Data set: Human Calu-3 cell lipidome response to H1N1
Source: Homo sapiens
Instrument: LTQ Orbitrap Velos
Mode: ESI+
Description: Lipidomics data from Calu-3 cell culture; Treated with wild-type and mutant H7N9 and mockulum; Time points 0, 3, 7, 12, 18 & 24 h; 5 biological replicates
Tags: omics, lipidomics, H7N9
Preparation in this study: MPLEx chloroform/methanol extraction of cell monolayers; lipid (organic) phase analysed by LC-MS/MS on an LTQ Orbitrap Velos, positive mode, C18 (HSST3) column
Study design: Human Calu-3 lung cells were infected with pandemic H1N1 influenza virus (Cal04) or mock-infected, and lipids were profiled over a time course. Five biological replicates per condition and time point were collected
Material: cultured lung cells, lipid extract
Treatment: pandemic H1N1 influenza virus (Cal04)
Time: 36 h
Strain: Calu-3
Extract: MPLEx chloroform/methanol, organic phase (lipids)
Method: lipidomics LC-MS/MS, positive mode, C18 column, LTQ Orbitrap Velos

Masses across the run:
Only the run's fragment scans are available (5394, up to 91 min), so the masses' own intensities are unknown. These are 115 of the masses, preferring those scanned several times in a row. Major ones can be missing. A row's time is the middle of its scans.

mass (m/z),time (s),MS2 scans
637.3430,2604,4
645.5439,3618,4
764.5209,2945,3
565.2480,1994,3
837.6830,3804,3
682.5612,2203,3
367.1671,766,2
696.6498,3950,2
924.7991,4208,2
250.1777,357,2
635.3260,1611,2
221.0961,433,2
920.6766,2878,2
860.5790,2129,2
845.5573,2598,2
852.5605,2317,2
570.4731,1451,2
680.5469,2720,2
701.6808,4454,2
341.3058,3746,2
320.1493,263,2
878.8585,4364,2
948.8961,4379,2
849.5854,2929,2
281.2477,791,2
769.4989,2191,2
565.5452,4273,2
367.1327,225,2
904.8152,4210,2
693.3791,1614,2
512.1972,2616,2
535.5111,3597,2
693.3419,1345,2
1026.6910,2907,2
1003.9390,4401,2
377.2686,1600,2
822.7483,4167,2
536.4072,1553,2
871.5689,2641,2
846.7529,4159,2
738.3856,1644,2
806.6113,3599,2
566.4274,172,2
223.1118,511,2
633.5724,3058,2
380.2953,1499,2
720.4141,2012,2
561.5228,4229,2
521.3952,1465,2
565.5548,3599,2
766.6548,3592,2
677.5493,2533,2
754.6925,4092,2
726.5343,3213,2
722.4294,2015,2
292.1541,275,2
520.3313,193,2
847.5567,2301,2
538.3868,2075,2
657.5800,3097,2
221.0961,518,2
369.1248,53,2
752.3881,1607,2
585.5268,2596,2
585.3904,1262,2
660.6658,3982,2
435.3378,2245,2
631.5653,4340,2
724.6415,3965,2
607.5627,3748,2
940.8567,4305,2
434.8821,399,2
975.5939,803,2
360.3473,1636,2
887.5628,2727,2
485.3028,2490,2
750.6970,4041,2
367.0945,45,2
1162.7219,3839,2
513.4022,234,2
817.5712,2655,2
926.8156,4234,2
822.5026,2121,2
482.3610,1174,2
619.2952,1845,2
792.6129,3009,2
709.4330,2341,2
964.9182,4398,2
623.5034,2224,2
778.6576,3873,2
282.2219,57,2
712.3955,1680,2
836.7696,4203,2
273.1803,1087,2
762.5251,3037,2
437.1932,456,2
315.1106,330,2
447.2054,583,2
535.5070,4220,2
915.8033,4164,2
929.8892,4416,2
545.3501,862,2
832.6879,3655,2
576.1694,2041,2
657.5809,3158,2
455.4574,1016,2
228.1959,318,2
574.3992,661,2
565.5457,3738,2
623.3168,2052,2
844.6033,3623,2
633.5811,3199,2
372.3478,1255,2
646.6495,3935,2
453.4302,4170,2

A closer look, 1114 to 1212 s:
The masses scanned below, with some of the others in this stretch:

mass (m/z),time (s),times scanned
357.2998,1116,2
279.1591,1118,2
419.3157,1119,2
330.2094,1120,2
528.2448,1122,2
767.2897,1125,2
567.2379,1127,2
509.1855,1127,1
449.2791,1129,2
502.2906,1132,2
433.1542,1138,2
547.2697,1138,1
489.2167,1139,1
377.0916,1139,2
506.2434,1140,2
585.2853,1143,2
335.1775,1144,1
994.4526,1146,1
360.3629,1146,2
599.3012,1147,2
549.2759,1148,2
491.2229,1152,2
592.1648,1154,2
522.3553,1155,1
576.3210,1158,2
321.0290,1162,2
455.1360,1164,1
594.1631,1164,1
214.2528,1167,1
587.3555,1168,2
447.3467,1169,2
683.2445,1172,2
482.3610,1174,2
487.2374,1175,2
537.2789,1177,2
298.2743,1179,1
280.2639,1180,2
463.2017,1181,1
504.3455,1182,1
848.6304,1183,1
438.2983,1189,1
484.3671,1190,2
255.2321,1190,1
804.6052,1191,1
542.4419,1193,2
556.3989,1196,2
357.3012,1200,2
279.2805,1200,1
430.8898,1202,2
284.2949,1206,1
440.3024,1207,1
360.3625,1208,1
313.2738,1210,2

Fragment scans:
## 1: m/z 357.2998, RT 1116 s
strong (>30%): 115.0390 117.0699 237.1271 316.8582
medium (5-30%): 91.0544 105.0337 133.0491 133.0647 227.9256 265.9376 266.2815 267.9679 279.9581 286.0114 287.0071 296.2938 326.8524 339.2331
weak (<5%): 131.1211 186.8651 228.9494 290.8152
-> Ion formula probably C21H41O4+. This scan alone may not settle the call. Confidence 0.73.
Assigned peaks: 133.0647: C9H9O+ | 133.0491: C5H9O4+ | 117.0699: C9H9+ | 115.0390: C5H7O3+ | 105.0337: C7H5O+ | 91.0544: C7H7+

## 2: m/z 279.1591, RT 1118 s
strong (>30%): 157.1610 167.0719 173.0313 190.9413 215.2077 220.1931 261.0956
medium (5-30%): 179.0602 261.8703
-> The ion is C16H23O4+. This scan alone may not settle the call.

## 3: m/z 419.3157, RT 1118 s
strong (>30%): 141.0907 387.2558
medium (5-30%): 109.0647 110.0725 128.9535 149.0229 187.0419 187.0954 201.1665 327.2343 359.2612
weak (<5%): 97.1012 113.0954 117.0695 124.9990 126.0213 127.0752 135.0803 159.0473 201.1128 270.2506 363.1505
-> Ion formula probably C26H43O4+. This spectrum alone may not be enough to confirm it. Much of the strong signal is not assigned to this ion.

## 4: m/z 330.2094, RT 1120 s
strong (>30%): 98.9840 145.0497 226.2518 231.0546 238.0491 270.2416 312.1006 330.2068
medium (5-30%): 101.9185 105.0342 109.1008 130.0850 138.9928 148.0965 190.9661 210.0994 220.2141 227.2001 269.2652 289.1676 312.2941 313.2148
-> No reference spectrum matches. No formula scored well. Low-mass fragments fit 148.0965 C6H14NO3+, 109.1008 C8H13+.

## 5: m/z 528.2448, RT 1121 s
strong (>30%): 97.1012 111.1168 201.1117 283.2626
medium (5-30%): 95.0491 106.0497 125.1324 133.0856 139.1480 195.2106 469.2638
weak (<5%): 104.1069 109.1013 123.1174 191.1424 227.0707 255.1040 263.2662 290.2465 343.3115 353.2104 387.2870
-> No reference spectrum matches. Tentative formulas, best first: C25H38NO11+, score 0.76. If right, neutral C25H34O11, [M+NH4]+. If C25H38NO11+: fragment formulas: 201.1117 C10H17O4+, 195.2106 C14H27+, 139.1480 C10H19+, 133.0856 C6H13O3+, 125.1324 C9H17+, 111.1168 C8H15+, 97.1012 C7H13+, 95.0491 C6H7O+.

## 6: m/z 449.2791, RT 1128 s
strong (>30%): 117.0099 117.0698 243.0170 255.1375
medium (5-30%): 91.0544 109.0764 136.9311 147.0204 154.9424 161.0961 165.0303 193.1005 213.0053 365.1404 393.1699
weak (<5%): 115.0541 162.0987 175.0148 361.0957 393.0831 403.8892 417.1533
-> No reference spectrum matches. No formula scored well. Low-mass fragments fit 117.0698 C9H9+, 109.0764 C6H9N2+, 91.0544 C7H7+. Often a marker: 91.0544 (benzyl or tropylium); isomers are possible.

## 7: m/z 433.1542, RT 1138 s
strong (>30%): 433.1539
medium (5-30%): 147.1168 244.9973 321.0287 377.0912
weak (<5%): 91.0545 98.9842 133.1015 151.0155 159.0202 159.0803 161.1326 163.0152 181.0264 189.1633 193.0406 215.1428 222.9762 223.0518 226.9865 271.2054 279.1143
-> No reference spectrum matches. No formula scored well. Precursor loses C4H8 to 377.0912. Low-mass fragments fit 147.1168 C11H15+.

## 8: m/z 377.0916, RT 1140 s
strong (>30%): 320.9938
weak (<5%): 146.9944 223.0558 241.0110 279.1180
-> Reads as calcium adduct ion (CaC17H21O7+). This scan alone may not settle the call. Confidence 0.75.

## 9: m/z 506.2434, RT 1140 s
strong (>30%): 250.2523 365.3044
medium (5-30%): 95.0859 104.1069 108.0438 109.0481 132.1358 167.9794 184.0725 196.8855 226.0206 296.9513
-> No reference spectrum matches. No formula scored well. Low-mass fragments fit 104.1069 C5H14NO+, 95.0859 C7H11+. Often a marker: 104.1069 (choline); isomers are possible.

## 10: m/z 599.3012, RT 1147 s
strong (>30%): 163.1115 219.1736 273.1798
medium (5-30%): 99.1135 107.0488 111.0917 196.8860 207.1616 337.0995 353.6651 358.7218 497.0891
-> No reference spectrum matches. Tentative formulas, best first: C25H47N2O14+, score 0.08. Low-mass fragments fit 111.0917 C6H11N2+.

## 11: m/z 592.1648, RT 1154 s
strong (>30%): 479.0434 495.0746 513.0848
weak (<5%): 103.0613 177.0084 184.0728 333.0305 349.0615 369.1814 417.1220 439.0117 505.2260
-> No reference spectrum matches. Tentative formulas, best first: C25H31NNaO14+, score 0.13.

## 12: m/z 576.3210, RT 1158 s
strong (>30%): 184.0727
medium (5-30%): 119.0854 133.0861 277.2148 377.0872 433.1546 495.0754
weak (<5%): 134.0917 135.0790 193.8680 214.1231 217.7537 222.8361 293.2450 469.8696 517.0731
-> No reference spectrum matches. No formula scored well. Low-mass fragments fit 133.0861 C6H13O3+, 119.0854 C9H11+.

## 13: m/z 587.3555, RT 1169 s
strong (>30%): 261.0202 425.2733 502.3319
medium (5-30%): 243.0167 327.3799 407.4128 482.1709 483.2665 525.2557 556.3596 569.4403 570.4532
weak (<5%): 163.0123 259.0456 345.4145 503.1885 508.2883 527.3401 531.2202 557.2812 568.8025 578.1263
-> Ion formula probably C32H52NaO8+. This scan alone may not settle the call.

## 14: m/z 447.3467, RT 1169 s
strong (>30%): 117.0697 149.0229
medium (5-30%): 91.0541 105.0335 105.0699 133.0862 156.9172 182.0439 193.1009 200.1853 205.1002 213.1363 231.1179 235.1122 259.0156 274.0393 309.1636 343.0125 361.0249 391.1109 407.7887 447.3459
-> C28H47O4+; most likely C28H46O4 as [M+H]+. No structure assigned. Confidence 0.90.
Assigned peaks: 447.3459: C28H47O4+ (precursor) | 205.1002: C16H13+ | 193.1009: C15H13+ | 149.0229: C8H5O3+ | 117.0697: C9H9+ | 105.0699: C8H9+ | 105.0335: C7H5O+ | 91.0541: C7H7+

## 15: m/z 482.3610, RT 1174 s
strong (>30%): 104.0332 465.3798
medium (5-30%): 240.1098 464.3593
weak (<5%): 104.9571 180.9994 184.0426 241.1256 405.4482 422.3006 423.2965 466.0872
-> Probably LPC O-16:0, C24H52NO6P, as [M+H]+. This scan alone may not settle the call. Confidence 0.78.
Assigned peaks: 104.0332: C3H6NO3+

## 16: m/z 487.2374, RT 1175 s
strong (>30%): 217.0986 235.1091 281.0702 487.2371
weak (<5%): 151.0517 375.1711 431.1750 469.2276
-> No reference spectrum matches. Tentative formulas, best first: C24H41O6P2+, score 0.81. If right, neutral C24H40O6P2, [M+H]+. If C24H41O6P2+: assigned ions: 281.0702 C10H19O5P2+, 217.0986 C10H18O3P+.

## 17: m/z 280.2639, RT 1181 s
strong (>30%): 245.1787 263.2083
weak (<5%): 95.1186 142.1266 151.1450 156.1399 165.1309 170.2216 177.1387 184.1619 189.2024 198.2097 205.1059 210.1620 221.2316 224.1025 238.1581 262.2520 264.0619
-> The ion is C18H34NO+. This scan alone may not settle the call. Much of the strong signal is not assigned to this ion.

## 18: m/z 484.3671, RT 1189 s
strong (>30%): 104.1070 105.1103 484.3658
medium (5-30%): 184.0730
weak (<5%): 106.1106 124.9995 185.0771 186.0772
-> Ion formula probably C24H53NO6P+. What was isolated is the M+2 isotope of that ion. Confidence 0.57.

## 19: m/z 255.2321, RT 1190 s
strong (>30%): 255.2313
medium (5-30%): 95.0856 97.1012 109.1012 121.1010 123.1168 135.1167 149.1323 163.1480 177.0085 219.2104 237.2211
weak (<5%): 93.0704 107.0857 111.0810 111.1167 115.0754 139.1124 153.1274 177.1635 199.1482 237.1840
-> Ion formula probably C16H31O2+. Confidence 0.73.
Assigned peaks: 255.2313: C16H31O2+ (precursor) | 237.2211: C16H29O+ (H2O lost) | 219.2104: C16H27+ (2 H2O lost) | 177.1635: C13H21+ | 153.1274: C10H17O+ | 139.1124: C9H15O+ | 135.1167: C10H15+ | 123.1168: C9H15+ | 121.1010: C9H13+ | 115.0754: C6H11O2+ | 111.1167: C8H15+ | 111.0810: C7H11O+ | 109.1012: C8H13+ | 107.0857: C8H11+ | 97.1012: C7H13+ | 95.0856: C7H11+ | 93.0704: C7H9+

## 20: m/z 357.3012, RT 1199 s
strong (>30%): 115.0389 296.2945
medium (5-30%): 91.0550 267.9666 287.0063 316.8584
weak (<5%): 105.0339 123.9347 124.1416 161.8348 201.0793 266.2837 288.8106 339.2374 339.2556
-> C21H41O4+; most likely C21H40O4 as [M+H]+. No structure assigned.

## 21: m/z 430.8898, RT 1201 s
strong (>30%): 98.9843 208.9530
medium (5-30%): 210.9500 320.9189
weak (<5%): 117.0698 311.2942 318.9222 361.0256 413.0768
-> Reads as inorganic or metal-containing ion. Confidence 0.80.

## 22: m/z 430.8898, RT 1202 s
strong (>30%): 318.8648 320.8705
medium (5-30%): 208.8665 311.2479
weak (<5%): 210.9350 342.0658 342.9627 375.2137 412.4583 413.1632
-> Reads as inorganic or metal-containing ion. This scan alone may not settle the call. Confidence 0.78.

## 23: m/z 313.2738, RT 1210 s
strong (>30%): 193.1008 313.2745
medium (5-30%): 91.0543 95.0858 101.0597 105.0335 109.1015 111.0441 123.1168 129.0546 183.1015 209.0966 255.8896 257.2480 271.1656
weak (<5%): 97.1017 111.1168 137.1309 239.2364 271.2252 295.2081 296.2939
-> Ion formula probably C19H37O3+. This scan alone may not settle the call. Confidence 0.75.
Assigned peaks: 313.2745: C19H37O3+ (precursor) | 271.2252: C16H31O3+ (C3H6 lost) | 257.2480: C16H33O2+ (C3H4O lost) | 239.2364: C16H31O+ (C3H6O2 lost) | 129.0546: C6H9O3+ | 123.1168: C9H15+ | 111.1168: C8H15+ | 111.0441: C6H7O2+ | 109.1015: C8H13+ | 101.0597: C5H9O2+ | 97.1017: C7H13+ | 95.0858: C7H11+ | 91.0543: C7H7+

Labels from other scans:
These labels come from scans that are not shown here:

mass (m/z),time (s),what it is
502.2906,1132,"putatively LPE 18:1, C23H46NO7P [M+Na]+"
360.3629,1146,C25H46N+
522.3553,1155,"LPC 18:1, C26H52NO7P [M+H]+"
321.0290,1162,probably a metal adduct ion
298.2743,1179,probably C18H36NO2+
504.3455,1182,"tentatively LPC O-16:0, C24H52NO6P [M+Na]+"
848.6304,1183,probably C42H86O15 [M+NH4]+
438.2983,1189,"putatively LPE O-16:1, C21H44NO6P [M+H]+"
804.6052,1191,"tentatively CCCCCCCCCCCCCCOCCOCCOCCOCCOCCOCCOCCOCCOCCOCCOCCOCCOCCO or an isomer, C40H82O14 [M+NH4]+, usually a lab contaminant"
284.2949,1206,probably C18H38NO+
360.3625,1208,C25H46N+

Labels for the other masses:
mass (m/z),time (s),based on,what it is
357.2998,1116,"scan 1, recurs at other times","tentatively C21H41O4+ (perhaps background, or a peak's tail)"
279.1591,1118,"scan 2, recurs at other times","probably C16H23O4+ (perhaps background, or a peak's tail)"
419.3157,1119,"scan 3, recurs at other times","tentatively C26H43O4+ (the spectrum may be mixed) (perhaps background, or a peak's tail)"
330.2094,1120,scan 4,unknown
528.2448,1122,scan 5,unknown
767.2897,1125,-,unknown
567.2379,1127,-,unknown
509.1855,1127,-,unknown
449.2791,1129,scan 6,unknown
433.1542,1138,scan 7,unknown
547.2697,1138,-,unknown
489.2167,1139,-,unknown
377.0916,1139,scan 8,probably a calcium adduct ion
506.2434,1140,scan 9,unknown
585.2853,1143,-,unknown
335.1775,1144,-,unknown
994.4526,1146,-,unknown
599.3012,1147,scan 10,unknown
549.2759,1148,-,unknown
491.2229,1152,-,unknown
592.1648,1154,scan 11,unknown
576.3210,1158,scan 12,unknown
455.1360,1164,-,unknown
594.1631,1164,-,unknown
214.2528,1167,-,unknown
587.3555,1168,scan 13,tentatively C32H52NaO8+
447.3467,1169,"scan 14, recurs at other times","probably C28H46O4 [M+H]+ (perhaps background, or a peak's tail)"
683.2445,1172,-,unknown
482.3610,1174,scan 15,"likely LPC O-16:0, C24H52NO6P [M+H]+"
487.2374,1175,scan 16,unknown
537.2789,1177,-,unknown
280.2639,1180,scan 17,probably C18H34NO+ (the spectrum may be mixed)
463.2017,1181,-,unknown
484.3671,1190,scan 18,perhaps an isotope peak of C24H53NO6P+
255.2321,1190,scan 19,tentatively C16H31O2+
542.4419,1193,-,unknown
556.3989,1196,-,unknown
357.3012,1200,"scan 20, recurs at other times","probably C21H40O4 [M+H]+ (perhaps background, or a peak's tail)"
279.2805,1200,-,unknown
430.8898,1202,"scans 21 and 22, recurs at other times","probably an inorganic or metal-containing ion (perhaps background, or a peak's tail)"
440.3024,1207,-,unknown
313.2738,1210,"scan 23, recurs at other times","tentatively C19H37O3+ (perhaps background, or a peak's tail)"